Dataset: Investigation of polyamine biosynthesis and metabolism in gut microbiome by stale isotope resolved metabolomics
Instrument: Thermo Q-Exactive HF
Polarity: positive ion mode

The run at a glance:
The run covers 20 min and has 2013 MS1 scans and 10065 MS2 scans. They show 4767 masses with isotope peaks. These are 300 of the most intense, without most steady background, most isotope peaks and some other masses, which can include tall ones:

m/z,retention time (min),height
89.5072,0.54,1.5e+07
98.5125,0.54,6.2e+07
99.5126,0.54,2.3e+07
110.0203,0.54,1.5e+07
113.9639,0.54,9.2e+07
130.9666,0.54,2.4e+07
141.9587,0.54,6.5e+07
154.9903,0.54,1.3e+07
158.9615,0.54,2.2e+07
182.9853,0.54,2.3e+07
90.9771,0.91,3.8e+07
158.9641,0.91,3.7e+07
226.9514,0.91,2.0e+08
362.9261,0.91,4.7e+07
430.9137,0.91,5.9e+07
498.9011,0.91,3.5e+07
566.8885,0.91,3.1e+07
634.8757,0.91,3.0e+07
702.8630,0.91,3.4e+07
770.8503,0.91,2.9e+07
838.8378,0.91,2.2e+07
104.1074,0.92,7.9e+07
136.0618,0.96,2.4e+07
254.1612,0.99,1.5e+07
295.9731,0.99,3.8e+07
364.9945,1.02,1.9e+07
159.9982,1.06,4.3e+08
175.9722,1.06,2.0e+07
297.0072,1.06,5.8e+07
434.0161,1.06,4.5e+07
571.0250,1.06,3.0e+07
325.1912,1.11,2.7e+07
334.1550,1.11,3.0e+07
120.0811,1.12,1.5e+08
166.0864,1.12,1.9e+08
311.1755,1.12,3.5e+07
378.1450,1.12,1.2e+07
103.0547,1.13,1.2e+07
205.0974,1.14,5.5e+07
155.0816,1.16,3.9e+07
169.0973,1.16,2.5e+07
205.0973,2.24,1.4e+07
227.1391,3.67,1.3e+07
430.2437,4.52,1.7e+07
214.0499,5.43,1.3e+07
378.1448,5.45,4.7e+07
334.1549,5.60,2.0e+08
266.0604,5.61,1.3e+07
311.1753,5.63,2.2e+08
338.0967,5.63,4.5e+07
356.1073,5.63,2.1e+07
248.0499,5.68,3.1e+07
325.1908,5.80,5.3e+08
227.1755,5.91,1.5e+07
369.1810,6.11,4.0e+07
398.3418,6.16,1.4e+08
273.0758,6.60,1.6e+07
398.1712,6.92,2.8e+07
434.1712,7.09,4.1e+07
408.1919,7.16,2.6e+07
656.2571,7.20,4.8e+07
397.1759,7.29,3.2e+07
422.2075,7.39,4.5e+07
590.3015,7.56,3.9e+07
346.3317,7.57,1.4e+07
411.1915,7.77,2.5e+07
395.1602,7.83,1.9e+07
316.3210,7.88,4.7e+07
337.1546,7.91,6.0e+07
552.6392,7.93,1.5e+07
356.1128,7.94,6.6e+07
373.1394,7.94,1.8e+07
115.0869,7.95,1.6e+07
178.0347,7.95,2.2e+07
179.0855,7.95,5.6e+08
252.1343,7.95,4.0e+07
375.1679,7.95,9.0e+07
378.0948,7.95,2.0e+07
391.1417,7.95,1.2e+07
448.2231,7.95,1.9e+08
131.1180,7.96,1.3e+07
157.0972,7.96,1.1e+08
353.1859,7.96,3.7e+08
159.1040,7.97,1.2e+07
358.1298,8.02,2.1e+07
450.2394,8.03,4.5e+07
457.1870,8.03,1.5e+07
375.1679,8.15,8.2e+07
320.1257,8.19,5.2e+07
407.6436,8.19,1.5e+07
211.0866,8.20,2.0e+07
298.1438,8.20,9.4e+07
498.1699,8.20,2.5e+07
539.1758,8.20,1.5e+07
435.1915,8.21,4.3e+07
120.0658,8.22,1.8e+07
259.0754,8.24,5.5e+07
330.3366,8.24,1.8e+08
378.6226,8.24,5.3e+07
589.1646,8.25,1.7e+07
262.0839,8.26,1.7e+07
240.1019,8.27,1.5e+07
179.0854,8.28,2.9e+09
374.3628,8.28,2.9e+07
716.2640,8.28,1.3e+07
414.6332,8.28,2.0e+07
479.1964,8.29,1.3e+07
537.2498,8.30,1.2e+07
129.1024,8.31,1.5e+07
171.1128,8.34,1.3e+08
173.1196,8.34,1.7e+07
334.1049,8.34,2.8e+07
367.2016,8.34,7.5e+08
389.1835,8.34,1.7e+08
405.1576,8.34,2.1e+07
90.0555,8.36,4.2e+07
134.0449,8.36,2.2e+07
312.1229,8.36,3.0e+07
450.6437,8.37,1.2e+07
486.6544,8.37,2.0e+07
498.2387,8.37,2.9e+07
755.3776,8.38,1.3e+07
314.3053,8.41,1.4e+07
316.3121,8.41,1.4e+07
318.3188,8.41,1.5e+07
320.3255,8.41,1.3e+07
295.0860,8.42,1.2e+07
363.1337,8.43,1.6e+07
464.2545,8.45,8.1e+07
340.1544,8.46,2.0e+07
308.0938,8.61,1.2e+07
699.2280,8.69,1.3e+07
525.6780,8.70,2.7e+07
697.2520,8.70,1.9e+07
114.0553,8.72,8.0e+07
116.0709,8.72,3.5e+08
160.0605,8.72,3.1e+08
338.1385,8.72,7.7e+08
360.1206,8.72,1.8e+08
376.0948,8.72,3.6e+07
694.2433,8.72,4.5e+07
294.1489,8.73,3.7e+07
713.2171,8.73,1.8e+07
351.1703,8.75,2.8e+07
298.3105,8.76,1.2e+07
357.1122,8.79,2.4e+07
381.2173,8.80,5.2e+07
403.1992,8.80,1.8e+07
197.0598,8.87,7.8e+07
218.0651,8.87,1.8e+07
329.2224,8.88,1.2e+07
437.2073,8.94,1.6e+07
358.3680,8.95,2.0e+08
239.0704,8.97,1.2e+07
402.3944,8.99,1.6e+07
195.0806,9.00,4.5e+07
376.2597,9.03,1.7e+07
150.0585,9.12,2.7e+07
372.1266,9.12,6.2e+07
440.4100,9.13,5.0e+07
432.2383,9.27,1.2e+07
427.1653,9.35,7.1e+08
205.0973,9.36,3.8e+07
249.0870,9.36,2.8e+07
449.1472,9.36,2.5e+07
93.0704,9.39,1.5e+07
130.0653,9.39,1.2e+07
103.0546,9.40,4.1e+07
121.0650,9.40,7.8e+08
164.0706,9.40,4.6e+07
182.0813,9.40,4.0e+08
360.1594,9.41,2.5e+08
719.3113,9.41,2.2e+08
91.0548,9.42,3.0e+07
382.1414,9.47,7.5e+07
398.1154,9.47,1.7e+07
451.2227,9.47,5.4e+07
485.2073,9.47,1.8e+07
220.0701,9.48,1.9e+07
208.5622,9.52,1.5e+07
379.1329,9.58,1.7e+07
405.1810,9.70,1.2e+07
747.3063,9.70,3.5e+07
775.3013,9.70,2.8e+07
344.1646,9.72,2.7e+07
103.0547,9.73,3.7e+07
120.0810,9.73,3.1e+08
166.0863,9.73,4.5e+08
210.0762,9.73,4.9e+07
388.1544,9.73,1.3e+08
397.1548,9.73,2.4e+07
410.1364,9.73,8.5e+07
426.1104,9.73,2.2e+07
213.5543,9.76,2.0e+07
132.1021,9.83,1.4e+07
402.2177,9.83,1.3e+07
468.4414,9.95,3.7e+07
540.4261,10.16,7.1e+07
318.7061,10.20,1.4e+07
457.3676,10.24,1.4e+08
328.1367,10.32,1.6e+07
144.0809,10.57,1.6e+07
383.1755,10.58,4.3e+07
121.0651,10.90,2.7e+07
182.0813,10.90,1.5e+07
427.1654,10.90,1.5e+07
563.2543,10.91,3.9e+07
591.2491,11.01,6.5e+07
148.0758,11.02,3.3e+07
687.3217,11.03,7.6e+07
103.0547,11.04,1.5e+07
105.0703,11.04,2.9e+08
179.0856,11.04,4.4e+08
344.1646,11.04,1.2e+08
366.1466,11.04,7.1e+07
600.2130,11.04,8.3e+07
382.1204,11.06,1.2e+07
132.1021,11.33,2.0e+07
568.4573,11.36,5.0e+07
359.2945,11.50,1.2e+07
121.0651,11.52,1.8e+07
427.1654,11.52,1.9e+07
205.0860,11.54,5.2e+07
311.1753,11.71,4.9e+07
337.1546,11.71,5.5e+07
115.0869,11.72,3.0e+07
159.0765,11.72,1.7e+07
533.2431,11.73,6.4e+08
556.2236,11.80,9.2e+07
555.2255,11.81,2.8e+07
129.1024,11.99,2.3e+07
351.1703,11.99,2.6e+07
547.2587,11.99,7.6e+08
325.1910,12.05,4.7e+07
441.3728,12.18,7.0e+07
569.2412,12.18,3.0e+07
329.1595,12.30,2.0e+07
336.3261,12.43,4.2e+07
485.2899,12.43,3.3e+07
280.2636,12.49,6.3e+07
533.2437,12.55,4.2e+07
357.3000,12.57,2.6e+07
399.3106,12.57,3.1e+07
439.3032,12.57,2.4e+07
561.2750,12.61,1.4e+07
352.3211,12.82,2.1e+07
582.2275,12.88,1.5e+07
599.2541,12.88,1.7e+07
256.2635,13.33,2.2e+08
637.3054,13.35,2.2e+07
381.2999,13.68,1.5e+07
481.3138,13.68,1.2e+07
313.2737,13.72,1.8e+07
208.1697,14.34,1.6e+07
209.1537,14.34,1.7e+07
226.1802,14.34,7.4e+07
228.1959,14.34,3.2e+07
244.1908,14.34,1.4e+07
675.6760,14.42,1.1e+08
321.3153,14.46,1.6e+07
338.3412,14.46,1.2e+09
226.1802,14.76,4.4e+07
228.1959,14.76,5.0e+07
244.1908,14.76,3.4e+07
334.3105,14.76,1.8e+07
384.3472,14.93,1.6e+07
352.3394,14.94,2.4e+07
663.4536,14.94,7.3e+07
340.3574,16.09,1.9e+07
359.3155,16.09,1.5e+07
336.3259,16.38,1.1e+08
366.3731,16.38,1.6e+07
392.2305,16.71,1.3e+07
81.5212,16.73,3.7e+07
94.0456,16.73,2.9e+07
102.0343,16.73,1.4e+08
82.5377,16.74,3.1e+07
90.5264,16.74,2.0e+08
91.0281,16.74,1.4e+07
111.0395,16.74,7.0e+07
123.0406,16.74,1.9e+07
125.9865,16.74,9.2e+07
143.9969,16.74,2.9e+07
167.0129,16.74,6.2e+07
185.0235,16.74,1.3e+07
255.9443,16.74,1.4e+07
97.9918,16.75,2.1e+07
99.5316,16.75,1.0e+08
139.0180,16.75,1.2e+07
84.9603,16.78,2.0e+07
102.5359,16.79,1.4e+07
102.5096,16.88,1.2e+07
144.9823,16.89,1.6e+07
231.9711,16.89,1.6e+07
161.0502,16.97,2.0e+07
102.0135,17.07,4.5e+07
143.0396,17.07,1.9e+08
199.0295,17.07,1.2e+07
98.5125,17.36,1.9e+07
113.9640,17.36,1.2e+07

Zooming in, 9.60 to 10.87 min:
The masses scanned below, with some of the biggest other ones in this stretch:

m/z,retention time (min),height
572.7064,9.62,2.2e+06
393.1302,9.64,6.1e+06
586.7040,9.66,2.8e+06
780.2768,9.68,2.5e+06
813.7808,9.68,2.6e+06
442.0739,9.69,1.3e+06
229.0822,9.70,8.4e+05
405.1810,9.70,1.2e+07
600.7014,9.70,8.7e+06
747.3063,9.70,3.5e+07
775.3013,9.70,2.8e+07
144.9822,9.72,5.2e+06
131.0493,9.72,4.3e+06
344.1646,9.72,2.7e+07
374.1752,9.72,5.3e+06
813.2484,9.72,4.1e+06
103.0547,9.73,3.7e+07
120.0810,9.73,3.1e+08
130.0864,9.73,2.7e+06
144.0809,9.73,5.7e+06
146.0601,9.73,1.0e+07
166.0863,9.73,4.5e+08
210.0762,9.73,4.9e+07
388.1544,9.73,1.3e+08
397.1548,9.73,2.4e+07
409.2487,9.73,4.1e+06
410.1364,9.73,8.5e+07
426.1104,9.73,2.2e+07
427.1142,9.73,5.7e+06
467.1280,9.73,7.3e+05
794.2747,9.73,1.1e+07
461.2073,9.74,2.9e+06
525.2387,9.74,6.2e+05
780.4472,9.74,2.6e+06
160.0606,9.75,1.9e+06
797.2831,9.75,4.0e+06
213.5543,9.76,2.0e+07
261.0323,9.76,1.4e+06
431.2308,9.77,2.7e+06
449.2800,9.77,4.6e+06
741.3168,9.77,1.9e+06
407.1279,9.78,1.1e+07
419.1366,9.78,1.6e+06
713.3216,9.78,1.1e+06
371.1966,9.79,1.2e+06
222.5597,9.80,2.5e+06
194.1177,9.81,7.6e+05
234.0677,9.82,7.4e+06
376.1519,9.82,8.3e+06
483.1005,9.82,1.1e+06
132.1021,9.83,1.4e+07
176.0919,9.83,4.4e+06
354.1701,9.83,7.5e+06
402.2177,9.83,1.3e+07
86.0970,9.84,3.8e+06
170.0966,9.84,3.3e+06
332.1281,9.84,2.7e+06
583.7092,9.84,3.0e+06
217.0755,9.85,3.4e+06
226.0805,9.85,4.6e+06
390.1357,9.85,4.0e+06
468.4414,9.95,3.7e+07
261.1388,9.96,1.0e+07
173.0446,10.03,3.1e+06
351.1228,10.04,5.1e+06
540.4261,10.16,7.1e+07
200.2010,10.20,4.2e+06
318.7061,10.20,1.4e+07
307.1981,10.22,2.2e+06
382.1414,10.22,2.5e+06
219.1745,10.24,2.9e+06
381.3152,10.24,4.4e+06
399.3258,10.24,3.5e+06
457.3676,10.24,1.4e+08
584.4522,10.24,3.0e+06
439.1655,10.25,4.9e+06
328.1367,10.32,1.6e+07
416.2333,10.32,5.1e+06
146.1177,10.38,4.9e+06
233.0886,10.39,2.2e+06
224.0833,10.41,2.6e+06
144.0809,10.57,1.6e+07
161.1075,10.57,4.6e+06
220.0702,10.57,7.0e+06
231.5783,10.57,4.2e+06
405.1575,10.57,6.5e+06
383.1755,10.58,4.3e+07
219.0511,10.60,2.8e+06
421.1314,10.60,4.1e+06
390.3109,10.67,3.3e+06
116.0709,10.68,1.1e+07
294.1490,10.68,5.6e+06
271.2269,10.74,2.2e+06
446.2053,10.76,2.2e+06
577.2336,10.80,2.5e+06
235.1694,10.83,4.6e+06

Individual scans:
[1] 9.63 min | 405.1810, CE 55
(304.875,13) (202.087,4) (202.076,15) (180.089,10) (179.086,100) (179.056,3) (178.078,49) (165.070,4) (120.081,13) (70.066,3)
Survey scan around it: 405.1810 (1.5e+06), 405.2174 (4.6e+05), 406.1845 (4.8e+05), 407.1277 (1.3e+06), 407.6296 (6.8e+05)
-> [M+NH4]+ of C24H21NO4; best candidate, uncertain: Fmoc-phenylalanine, O=C(NC(Cc1ccccc1)C(=O)O)OCC1c2ccccc2-c2ccccc21.
Candidates for C24H21NO4 [M+NH4]+, with the chance of each:
  Fmoc-phenylalanine, O=C(NC(Cc1ccccc1)C(=O)O)OCC1c2ccccc2-c2ccccc21: 65%
  not listed: 35%
Annotated peaks:
  120.081 C8H10N+
  165.070 C13H9+
  178.078 C14H10+•
  179.086 C14H11+

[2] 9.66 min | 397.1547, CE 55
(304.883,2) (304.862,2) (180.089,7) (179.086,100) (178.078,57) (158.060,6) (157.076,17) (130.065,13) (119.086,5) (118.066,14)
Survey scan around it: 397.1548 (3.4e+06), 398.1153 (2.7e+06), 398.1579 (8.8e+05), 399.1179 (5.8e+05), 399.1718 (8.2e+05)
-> Ion C25H21N2O3+, likely [M+H]+ of C25H20N2O3; structure open.
Candidates for C25H20N2O3 [M+H]+, with the chance of each:
  O=C(NCC(=O)c1c[nH]c2ccccc12)OCC1c2ccccc2-c2ccccc21 (in silico): 19%
  not listed: 81%
Annotated peaks:
  118.066 C8H8N+
  119.086 C9H11+
  130.065 C9H8N+
  157.076 C10H9N2+
  158.060 C10H8NO+
  178.078 C14H10+•
  179.086 C14H11+

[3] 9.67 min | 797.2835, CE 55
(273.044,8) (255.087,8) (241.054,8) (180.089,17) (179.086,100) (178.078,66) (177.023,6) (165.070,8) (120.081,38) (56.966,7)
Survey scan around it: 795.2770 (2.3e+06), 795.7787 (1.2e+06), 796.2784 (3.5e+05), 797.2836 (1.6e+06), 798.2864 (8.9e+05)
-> Comes out with scan 1, and the two masses fit one molecule, C24H21NO4, as [M+NH4]+ there and [2M+Na]+ here. [2M+Na]+ of C24H21NO4; best candidate, uncertain: Fmoc-phenylalanine, O=C(NC(Cc1ccccc1)C(=O)O)OCC1c2ccccc2-c2ccccc21. Another ion of the same compound would help confirm this.
Annotated peaks:
  120.081 C8H10N+
  165.070 C13H9+
  178.078 C14H10+•
  179.086 C14H11+
  255.087 C12H15O6+

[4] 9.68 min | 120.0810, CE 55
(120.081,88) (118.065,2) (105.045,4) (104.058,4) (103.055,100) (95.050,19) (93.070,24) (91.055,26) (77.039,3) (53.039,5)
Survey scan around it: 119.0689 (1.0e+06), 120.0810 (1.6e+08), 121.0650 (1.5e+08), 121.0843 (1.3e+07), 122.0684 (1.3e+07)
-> Ion formula C8H10N+; adduct and structure open. May be an in-source fragment.
Annotated peaks:
  53.039 C4H5+ (C4H5N lost)
  91.055 C7H7+ (CH3N lost)
  93.070 C7H9+ (HCN lost)
  103.055 C8H7+ (NH3 lost)
  120.081 C8H10N+ precursor

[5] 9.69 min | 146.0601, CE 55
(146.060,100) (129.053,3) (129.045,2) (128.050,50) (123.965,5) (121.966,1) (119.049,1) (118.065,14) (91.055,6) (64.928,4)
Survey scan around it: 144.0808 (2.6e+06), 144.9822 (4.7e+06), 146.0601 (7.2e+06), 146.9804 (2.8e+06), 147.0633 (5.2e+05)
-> Ion formula C9H8NO+; adduct and structure open. May be an in-source fragment.
Annotated peaks:
  91.055 C7H7+ (C2HNO lost)
  118.065 C8H8N+ (CO lost)
  128.050 C9H6N+ (H2O lost)
  146.060 C9H8NO+ precursor

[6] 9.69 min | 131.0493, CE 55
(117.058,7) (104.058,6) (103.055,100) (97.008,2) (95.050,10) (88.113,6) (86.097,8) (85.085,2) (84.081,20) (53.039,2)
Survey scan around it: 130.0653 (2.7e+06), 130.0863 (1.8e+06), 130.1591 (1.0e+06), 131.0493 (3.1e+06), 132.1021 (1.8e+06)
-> Mass differences fit CO to 103.055. Small ions: 103.055 C8H7+, 95.050 C6H7O+, 84.081 C5H10N+. Often a marker: 84.081 (lysine or pipecolate immonium); isomers are possible.

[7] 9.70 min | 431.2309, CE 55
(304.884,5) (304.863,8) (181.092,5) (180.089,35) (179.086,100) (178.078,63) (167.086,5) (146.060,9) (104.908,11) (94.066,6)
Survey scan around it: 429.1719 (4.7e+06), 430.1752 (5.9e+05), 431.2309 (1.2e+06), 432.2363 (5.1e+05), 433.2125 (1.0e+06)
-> Ion C25H32N2NaO3+, likely [M+Na]+ of C25H32N2O3; structure open. Another ion of the same compound would help confirm this.
Annotated peaks:
  94.066 C6H8N+
  146.060 C9H8NO+
  167.086 C13H11+
  178.078 C14H10+•
  179.086 C14H11+

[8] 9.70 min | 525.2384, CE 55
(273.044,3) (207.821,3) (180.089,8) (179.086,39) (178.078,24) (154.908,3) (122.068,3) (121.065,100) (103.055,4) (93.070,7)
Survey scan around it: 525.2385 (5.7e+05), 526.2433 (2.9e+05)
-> Small ions: 121.065 C8H9O+, 93.070 C7H9+.

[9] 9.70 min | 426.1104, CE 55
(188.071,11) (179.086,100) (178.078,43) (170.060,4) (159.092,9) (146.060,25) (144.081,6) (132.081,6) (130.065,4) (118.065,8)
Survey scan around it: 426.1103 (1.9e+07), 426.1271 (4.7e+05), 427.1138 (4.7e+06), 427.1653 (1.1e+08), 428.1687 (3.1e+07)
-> Comes out with scan 1, and the two masses fit one molecule, C24H21NO4, as [M+NH4]+ there and [M+K]+ here. [M+K]+ of C24H21NO4; best candidate, uncertain: Fmoc-phenylalanine, O=C(NC(Cc1ccccc1)C(=O)O)OCC1c2ccccc2-c2ccccc21. Another ion of the same compound would help confirm this.
Annotated peaks:
  118.065 C8H8N+
  130.065 C9H8N+
  132.081 C9H10N+
  144.081 C10H10N+
  146.060 C9H8NO+
  178.078 C14H10+•
  179.086 C14H11+
  188.071 C11H10NO2+

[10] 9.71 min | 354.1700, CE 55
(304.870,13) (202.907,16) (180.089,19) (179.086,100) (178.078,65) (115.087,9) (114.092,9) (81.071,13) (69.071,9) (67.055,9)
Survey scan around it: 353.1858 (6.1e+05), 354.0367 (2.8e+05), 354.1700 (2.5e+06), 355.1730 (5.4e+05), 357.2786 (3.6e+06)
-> Ion formula C21H24NO4+; adduct and structure open.
Annotated peaks:
  67.055 C5H7+
  69.071 C5H9+
  81.071 C6H9+
  114.092 C6H12NO+
  178.078 C14H10+•
  179.086 C14H11+

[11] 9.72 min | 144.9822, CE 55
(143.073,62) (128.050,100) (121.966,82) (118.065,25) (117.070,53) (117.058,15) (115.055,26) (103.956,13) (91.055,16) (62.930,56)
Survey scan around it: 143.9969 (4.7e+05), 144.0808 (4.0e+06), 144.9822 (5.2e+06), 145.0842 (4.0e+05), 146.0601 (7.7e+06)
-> Reads as inorganic or metal-containing ion. A better scan would help confirm this.

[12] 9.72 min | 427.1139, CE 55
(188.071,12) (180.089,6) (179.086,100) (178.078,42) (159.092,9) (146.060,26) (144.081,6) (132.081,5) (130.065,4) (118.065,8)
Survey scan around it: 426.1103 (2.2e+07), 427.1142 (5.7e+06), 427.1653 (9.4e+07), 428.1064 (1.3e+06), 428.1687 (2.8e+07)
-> Ranked ion formulas (unconfirmed): C21H19N2O8+ 0.83. Top candidate: [M+H]+ of C21H18N2O8. Assuming C21H19N2O8+: fragments: 188.071 C11H10NO2+, 179.086 C14H11+, 159.092 C10H11N2+, 146.060 C9H8NO+, 144.081 C10H10N+, 132.081 C9H10N+, 118.065 C8H8N+. The spectrum may be mixed.

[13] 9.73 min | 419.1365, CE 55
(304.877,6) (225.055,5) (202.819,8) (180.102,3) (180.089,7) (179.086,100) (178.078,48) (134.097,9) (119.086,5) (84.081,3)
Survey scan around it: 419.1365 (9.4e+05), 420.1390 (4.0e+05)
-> Ion C25H20N2NaO3+, likely [M+Na]+ of C25H20N2O3; structure open. Likely class: Fluorenes. Another ion of the same compound would help confirm this.
Annotated peaks:
  119.086 C9H11+
  134.097 C9H12N+
  178.078 C14H10+•
  179.086 C14H11+
  225.055 C14H9O3+

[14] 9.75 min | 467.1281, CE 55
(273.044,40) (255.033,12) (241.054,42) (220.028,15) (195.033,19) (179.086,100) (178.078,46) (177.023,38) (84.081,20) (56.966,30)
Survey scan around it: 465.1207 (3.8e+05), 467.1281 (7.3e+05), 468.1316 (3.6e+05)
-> Small ions: 84.081 C5H10N+. Often a marker: 84.081 (lysine or pipecolate immonium); isomers are possible.

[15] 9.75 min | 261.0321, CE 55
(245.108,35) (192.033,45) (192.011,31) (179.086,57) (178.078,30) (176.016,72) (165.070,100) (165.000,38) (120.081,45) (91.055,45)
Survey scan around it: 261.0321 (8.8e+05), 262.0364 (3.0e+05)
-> Probably not a sample metabolite as such: calcium adduct ion, CaC8H14N2O3Cl+.

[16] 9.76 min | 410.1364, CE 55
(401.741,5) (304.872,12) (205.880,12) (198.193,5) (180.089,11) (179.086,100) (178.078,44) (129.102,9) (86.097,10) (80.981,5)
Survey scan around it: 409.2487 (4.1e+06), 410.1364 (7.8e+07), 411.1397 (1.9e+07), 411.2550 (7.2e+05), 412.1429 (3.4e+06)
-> Comes out with scan 1, and together they fit one molecule, C24H21NO4, as [M+NH4]+ there and [M+Na]+ here. [M+Na]+ of C24H21NO4; best candidate, uncertain: Fmoc-phenylalanine, O=C(NC(Cc1ccccc1)C(=O)O)OCC1c2ccccc2-c2ccccc21. Another ion of the same compound would help confirm this.
Annotated peaks:
  86.097 C5H12N+
  178.078 C14H10+•
  179.086 C14H11+

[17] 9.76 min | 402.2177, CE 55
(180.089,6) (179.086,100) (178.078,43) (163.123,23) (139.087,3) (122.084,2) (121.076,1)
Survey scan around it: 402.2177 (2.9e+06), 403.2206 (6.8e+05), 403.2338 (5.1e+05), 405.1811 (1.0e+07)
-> Best ion formula, uncertain: C25H28N3O2+.
Annotated peaks:
  163.123 C10H15N2+
  178.078 C14H10+•
  179.086 C14H11+

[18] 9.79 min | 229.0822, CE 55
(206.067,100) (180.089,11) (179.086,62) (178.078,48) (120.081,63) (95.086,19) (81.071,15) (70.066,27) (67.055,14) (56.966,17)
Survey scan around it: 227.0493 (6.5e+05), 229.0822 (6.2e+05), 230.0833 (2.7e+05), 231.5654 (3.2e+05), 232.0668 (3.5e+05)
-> Small ions: 95.086 C7H11+, 81.071 C6H9+, 70.066 C4H8N+. Often a marker: 70.066 (proline immonium); isomers are possible.

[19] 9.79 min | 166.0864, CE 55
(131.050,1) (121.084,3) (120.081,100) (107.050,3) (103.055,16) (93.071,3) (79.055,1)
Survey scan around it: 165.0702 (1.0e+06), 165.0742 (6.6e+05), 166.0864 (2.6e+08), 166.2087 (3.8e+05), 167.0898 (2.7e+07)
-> C9H11NO2, seen as [M+H]+. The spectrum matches Phenylalanine, NC(Cc1ccccc1)C(=O)O (MSI level 2).
Annotated peaks:
  79.055 C6H7+ (C3H5NO2 lost)
  93.071 C7H9+ (C2H3NO2 lost)
  103.055 C8H7+ (CH5NO2 lost)
  107.050 C7H7O+ (C2H5NO lost)
  120.081 C8H10N+ (CH2O2 lost)
  131.050 C9H7O+ (H2O + NH3 lost)

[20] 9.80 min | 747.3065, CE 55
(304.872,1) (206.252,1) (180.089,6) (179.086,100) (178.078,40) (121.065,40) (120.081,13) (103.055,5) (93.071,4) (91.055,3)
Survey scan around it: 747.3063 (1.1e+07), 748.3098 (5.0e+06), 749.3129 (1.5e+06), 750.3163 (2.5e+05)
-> Small ions: 121.065 C8H9O+, 120.081 C8H10N+, 103.055 C8H7+.

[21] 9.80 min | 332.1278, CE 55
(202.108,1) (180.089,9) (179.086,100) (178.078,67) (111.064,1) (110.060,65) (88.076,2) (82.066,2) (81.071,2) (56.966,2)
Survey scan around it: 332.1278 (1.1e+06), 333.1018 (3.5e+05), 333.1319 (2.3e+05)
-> Best ion formula, uncertain: C21H18NO3+.
Candidates, with the chance of each:
  9H-fluoren-9-ylmethyl N-(2-hydroxyphenyl)carbamate, O=C(Nc1ccccc1O)OCC1c2ccccc2-c2ccccc21 as [M+H]+: 11%
  O=C(O)C1=CCN(C(=O)OCC2c3ccccc3-c3ccccc32)CC1 as [M+H-H2O]+: 3%
  not listed: 86%
Annotated peaks:
  110.060 C6H8NO+
  178.078 C14H10+•
  179.086 C14H11+

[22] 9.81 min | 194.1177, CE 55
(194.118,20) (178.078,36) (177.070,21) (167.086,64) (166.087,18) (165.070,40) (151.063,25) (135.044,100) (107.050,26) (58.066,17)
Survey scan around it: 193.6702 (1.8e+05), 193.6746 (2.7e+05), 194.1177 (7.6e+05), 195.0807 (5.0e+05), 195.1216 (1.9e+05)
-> Ion formula C11H16NO2+; adduct and structure open.
Annotated peaks:
  58.066 C3H8N+
  107.050 C7H7O+ (C4H9NO lost)
  135.044 C8H7O2+ (C3H9N lost)
  151.063 C8H9NO2+•
  166.087 C9H12NO2+ (C2H4 lost)
  194.118 C11H16NO2+ precursor

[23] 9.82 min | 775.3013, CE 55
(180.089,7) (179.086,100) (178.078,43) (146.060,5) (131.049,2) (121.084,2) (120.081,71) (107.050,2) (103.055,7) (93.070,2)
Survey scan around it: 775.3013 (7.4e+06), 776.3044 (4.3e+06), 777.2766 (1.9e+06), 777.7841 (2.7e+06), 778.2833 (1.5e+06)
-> Appears at about the same time as scan 1, and the two masses fit one molecule, C24H21NO4, as [M+NH4]+ there and [2M+H]+ here. The ion is then C48H43N2O8+.
Annotated peaks:
  103.055 C8H7+
  120.081 C8H10N+
  146.060 C9H8NO+
  178.078 C14H10+•
  179.086 C14H11+

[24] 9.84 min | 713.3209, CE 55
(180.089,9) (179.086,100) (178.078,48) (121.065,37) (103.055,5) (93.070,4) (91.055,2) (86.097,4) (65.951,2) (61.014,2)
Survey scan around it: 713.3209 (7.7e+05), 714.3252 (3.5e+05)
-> Small ions: 121.065 C8H9O+, 103.055 C8H7+.

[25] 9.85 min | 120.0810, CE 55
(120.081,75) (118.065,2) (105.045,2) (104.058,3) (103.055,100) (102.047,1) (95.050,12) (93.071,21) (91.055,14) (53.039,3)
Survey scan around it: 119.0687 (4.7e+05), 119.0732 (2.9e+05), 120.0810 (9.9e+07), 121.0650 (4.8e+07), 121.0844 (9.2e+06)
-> Elutes with scan 19, which has this ion among its fragments, so it may be a piece broken off in the ion source. Without that clue: Ion formula C8H10N+; adduct and structure open. May be an in-source fragment.
Annotated peaks:
  91.055 C7H7+ (CH3N lost)
  93.071 C7H9+ (HCN lost)
  103.055 C8H7+ (NH3 lost)
  120.081 C8H10N+ precursor

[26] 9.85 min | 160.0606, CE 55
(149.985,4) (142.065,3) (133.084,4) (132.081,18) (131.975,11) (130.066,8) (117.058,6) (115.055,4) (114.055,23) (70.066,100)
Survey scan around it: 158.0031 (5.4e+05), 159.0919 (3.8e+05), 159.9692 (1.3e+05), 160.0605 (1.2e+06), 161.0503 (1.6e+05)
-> Best ion formula, uncertain: C6H10NO4+. This spectrum alone may not be enough to confirm it.
Candidates for C6H9NO4 [M+H]+, with the chance of each:
  pyrrolidine-1,2-dicarboxylic acid, O=C(O)C1CCCN1C(=O)O: 40%
  not listed: 60%
Annotated peaks:
  70.066 C4H8N+ (C2H2O4 lost)
  114.055 C5H8NO2+ (CH2O2 lost)

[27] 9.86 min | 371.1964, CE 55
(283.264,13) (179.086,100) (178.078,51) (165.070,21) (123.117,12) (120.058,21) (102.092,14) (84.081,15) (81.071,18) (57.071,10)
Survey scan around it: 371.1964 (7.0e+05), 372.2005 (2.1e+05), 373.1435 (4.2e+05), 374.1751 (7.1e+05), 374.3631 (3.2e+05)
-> Elutes with scan 10, and together they fit one molecule, C21H23NO4, as [M+H]+ there and [M+NH4]+ here. The ion is then C21H27N2O4+.
Candidates for C21H23NO4 [M+NH4]+, with the chance of each:
  Fmoc-L-leucine, CC(C)CC(NC(=O)OCC1c2ccccc2-c2ccccc21)C(=O)O: 19%
  FMOC-L-Isoleucine, CCC(C)C(NC(=O)OCC1c2ccccc2-c2ccccc21)C(=O)O: 14%
  Fmoc-N-Me-Val-OH, CC(C)C(C(=O)O)N(C)C(=O)OCC1c2ccccc2-c2ccccc21: 5%
  CCCC(C(=O)O)N(C)C(=O)OCC1c2ccccc2-c2ccccc21: 4%
  not listed: 58%
Annotated peaks:
  57.071 C4H9+
  81.071 C6H9+
  84.081 C5H10N+
  102.092 C5H12NO+
  120.058 C8H8O+•
  123.117 C9H15+
  165.070 C13H9+
  178.078 C14H10+•
  179.086 C14H11+

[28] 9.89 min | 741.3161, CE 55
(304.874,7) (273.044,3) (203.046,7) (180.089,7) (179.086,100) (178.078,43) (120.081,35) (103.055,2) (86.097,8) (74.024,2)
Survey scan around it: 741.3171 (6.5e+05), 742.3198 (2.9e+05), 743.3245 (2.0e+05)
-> Small ions: 120.081 C8H10N+, 86.097 C5H12N+. Often a marker: 120.081 (phenylalanine immonium); isomers are possible.

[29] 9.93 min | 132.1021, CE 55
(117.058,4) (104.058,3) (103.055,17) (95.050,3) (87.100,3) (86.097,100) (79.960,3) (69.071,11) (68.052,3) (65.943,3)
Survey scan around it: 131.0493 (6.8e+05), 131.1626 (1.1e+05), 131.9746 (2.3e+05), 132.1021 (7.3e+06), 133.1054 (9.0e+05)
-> Ion C6H14NO2+, likely [M+H]+ of C6H13NO2; structure open. Likely class: Carboxylic acids and derivatives.
Candidates for C6H13NO2 [M+H]+, with the chance of each:
  Isoleucine, CCC(C)C(N)C(=O)O: 41%
  Leucine, CC(C)CC(N)C(=O)O: 5%
  not listed: 54%
Annotated peaks:
  69.071 C5H9+ (CH5NO2 lost)
  86.097 C5H12N+ (CH2O2 lost)

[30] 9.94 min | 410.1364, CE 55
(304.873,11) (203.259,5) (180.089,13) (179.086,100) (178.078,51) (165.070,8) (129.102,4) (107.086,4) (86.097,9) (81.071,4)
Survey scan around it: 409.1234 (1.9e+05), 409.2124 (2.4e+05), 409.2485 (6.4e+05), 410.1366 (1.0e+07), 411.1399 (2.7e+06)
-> This mass peaks at the same time as that of scan 1, and together they fit one molecule, C24H21NO4, as [M+NH4]+ there and [M+Na]+ here. [M+Na]+ of C24H21NO4; best candidate, uncertain: Fmoc-phenylalanine, O=C(NC(Cc1ccccc1)C(=O)O)OCC1c2ccccc2-c2ccccc21. Another ion of the same compound would help confirm this.
Annotated peaks:
  81.071 C6H9+
  86.097 C5H12N+
  165.070 C13H9+
  178.078 C14H10+•
  179.086 C14H11+

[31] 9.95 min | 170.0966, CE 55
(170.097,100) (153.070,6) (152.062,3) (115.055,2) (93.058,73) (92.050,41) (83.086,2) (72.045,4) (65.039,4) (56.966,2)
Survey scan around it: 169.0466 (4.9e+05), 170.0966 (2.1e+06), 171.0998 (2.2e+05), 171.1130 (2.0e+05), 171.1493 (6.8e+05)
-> Ion formula C12H12N+; adduct and structure open.
Annotated peaks:
  65.039 C5H5+
  92.050 C6H6N+ (C6H6 lost)
  93.058 C6H7N+•
  153.070 C12H9+ (NH3 lost)
  170.097 C12H12N+ precursor

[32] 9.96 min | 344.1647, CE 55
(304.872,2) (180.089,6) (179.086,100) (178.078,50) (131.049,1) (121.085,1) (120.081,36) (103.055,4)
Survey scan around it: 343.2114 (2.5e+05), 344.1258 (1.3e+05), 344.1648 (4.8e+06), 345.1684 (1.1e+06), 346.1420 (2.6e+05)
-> Ion formula C23H22NO2+; adduct and structure open.
Annotated peaks:
  120.081 C8H10N+
  178.078 C14H10+•
  179.086 C14H11+

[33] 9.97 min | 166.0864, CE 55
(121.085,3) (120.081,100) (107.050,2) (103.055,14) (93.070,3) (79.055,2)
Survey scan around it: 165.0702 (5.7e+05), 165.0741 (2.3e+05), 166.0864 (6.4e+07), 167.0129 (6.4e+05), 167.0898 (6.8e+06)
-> Putatively Phenylalanine (C9H11NO2, [M+H]+): NC(Cc1ccccc1)C(=O)O.
Annotated peaks:
  79.055 C6H7+ (C3H5NO2 lost)
  93.070 C7H9+ (C2H3NO2 lost)
  103.055 C8H7+ (CH5NO2 lost)
  107.050 C7H7O+ (C2H5NO lost)
  120.081 C8H10N+ (CH2O2 lost)

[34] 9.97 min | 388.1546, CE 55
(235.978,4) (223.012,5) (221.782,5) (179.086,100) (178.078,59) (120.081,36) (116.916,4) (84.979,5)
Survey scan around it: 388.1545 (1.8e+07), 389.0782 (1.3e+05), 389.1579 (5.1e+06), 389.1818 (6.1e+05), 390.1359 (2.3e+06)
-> This mass peaks at the same time as that of scan 1, and together they fit one molecule, C24H21NO4, as [M+NH4]+ there and [M+H]+ here. That would make the ion C24H22NO4+.
Candidates for C24H21NO4 [M+H]+, with the chance of each:
  Fmoc-phenylalanine, O=C(NC(Cc1ccccc1)C(=O)O)OCC1c2ccccc2-c2ccccc21: 50%
  CN(C(=O)OCC1c2ccccc2-c2ccccc21)C(C(=O)O)c1ccccc1: 5%
  O=C(NCC(C(=O)O)c1ccccc1)OCC1c2ccccc2-c2ccccc21: 5%
  not listed: 40%
Annotated peaks:
  120.081 C8H10N+
  178.078 C14H10+•
  179.086 C14H11+

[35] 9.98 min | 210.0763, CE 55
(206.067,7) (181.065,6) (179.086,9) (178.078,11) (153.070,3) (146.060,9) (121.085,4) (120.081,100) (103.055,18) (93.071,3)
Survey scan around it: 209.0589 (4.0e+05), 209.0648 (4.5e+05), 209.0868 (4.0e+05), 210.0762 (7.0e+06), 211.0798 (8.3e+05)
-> [M+H]+ of C10H11NO4, probably 2-(carboxyamino)-3-phenylpropanoic acid, O=C(O)NC(Cc1ccccc1)C(=O)O.
Candidates for C10H11NO4 [M+H]+, with the chance of each:
  2-(carboxyamino)-3-phenylpropanoic acid, O=C(O)NC(Cc1ccccc1)C(=O)O: 74%
  not listed: 26%
Annotated peaks:
  103.055 C8H7+
  120.081 C8H10N+ phenylalanine immonium
  146.060 C9H8NO+ (CH2O2 + H2O lost)

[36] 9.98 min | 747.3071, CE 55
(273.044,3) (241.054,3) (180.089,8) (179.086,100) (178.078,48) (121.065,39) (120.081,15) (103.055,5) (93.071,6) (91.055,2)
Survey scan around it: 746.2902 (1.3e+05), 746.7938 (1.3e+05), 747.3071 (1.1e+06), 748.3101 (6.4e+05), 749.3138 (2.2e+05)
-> Small ions: 121.065 C8H9O+, 120.081 C8H10N+, 93.071 C7H9+.

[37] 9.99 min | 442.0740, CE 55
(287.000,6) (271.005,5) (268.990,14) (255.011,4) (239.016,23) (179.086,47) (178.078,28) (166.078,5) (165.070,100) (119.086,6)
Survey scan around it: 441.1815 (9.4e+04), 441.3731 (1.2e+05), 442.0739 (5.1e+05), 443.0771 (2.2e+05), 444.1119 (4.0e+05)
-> Small ions: 119.086 C9H11+.

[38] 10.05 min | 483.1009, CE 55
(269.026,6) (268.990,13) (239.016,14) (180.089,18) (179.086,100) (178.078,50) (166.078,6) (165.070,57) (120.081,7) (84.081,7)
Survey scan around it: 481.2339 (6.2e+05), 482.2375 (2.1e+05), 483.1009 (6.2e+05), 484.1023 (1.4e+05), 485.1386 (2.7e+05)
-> Small ions: 120.081 C8H10N+, 84.081 C5H10N+.

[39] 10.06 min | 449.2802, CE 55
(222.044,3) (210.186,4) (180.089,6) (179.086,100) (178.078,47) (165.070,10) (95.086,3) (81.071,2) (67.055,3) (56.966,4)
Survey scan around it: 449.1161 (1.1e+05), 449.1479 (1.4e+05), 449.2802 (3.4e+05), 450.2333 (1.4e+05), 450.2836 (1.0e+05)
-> Ion C28H37N2O3+, likely [M+H]+ of C28H36N2O3; structure open.
Annotated peaks:
  165.070 C13H9+
  178.078 C14H10+•
  179.086 C14H11+

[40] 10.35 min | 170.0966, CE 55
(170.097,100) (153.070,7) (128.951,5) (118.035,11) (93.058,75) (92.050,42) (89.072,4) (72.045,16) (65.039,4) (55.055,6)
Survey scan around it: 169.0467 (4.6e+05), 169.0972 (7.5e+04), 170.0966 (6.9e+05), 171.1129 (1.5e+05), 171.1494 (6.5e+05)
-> Ion formula C12H12N+; adduct and structure open.
Annotated peaks:
  55.055 C4H7+
  65.039 C5H5+
  92.050 C6H6N+ (C6H6 lost)
  93.058 C6H7N+•
  153.070 C12H9+ (NH3 lost)
  170.097 C12H12N+ precursor

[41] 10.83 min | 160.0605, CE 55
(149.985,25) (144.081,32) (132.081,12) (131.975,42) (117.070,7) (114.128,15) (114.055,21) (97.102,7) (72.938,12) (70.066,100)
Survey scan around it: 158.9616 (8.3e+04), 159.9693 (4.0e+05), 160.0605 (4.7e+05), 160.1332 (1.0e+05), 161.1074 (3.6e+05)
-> Ion C6H10NO4+, likely [M+H]+ of C6H9NO4; structure open. Some main peaks are unassigned, so the spectrum may be mixed. The spectrum may be mixed.

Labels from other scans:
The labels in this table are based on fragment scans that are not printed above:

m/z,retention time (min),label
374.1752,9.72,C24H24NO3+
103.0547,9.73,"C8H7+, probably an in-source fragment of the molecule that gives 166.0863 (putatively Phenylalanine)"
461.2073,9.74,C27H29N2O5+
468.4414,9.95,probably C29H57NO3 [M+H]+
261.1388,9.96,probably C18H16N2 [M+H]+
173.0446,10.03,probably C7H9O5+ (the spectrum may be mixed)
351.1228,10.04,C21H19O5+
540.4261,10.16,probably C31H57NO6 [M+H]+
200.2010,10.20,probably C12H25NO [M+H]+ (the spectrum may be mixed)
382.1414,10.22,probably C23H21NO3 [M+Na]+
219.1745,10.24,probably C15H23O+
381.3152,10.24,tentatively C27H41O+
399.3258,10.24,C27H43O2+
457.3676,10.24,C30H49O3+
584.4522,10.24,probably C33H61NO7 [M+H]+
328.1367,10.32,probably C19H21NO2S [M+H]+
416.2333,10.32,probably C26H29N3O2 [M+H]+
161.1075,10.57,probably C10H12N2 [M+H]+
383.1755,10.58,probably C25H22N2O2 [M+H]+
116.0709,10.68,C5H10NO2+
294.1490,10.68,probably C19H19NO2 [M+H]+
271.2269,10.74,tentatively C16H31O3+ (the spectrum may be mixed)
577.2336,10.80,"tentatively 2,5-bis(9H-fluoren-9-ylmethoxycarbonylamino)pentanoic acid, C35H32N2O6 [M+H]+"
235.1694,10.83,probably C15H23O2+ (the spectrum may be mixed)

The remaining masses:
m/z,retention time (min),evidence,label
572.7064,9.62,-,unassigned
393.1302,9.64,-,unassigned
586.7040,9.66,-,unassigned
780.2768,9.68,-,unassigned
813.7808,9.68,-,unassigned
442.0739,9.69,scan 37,unassigned
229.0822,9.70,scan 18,unassigned
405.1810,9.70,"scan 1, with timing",probably [M+NH4]+ of the molecule that gives 410.1364 (tentatively Fmoc-phenylalanine)
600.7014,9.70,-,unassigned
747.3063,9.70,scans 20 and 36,unassigned
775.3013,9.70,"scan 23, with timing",probably [2M+H]+ of the molecule that gives 410.1364 (tentatively Fmoc-phenylalanine)
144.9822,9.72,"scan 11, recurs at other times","probably an inorganic or metal-containing ion (perhaps background, or a peak's tail)"
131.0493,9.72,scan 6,unassigned
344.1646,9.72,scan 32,C23H22NO2+
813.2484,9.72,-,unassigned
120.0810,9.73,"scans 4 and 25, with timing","C8H10N+, probably an in-source fragment of the molecule that gives 166.0863 (putatively Phenylalanine)"
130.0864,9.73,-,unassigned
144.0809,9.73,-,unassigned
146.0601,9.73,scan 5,C9H8NO+
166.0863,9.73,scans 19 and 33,"putatively Phenylalanine, C9H11NO2 [M+H]+"
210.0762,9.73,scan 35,"likely 2-(carboxyamino)-3-phenylpropanoic acid, C10H11NO4 [M+H]+"
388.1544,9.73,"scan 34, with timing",probably [M+H]+ of the molecule that gives 410.1364 (tentatively Fmoc-phenylalanine)
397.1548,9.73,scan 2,probably C25H20N2O3 [M+H]+
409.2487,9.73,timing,probably [M+H]+ of the molecule that gives 431.2308 (C25H32N2O3)
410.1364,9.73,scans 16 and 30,"tentatively Fmoc-phenylalanine, C24H21NO4 [M+Na]+"
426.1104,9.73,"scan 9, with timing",probably [M+K]+ of the molecule that gives 410.1364 (tentatively Fmoc-phenylalanine)
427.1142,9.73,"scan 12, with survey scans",probably an isotope peak of 426.1104
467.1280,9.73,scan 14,unassigned
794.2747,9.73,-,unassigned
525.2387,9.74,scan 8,unassigned
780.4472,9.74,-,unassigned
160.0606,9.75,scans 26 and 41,probably C6H9NO4 [M+H]+ (the spectrum may be mixed)
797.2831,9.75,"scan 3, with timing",probably [2M+Na]+ of the molecule that gives 410.1364 (tentatively Fmoc-phenylalanine)
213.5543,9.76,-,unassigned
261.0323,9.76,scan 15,probably a calcium adduct ion
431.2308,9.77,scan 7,probably C25H32N2O3 [M+Na]+
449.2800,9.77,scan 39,probably C28H36N2O3 [M+H]+
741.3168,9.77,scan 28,unassigned
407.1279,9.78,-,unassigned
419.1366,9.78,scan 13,probably C25H20N2O3 [M+Na]+
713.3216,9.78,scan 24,unassigned
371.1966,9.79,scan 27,probably C21H23NO4 [M+NH4]+
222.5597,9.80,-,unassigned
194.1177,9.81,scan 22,C11H16NO2+
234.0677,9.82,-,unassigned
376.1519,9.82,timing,probably [M+Na]+ of the molecule that gives 371.1966 (C21H23NO4)
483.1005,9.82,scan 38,unassigned
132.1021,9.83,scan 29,probably C6H13NO2 [M+H]+
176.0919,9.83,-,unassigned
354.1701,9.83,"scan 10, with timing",probably [M+H]+ of the molecule that gives 371.1966 (C21H23NO4)
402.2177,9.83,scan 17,tentatively C25H28N3O2+
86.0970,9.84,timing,probably an in-source fragment of the molecule that gives 132.1021 (C6H13NO2)
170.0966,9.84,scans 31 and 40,C12H12N+
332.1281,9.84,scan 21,tentatively C21H18NO3+
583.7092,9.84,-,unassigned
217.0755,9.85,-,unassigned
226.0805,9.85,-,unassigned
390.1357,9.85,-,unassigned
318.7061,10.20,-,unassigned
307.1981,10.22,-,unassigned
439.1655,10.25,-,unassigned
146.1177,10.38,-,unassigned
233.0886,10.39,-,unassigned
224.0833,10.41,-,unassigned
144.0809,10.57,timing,probably [M+H-NH3]+ of the molecule that gives 161.1075 (C10H12N2)
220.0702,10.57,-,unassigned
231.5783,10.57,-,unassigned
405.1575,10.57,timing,probably [M+Na]+ of the molecule that gives 383.1755 (C25H22N2O2)
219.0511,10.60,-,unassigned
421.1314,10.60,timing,probably [M+K]+ of the molecule that gives 383.1755 (C25H22N2O2)
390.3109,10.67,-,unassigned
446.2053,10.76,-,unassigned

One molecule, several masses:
- At 9.73 min, 3 masses probably come from one molecule, putatively Phenylalanine (C9H11NO2): 166.0863 [M+H]+, 103.0547 fragment and 120.0810 fragment.
- At 9.73 min, 6 masses probably come from one molecule, tentatively Fmoc-phenylalanine (C24H21NO4): 410.1364 [M+Na]+, 388.1544 [M+H]+, 405.1810 [M+NH4]+, 426.1104 [M+K]+, 775.3013 [2M+H]+ and 797.2831 [2M+Na]+.
- At 9.77 min, 2 masses probably come from one molecule, C25H32N2O3: 431.2308 [M+Na]+ and 409.2487 [M+H]+.
- At 9.79 min, 3 masses probably come from one molecule, C21H23NO4: 371.1966 [M+NH4]+, 354.1701 [M+H]+ and 376.1519 [M+Na]+.
- At 9.83 min, 2 masses probably come from one molecule, C6H13NO2: 132.1021 [M+H]+ and 86.0970 fragment.
- At 10.57 min, 2 masses probably come from one molecule, C10H12N2: 161.1075 [M+H]+ and 144.0809 [M+H-NH3]+.
- At 10.58 min, 3 masses probably come from one molecule, C25H22N2O2: 383.1755 [M+H]+, 405.1575 [M+Na]+ and 421.1314 [M+K]+.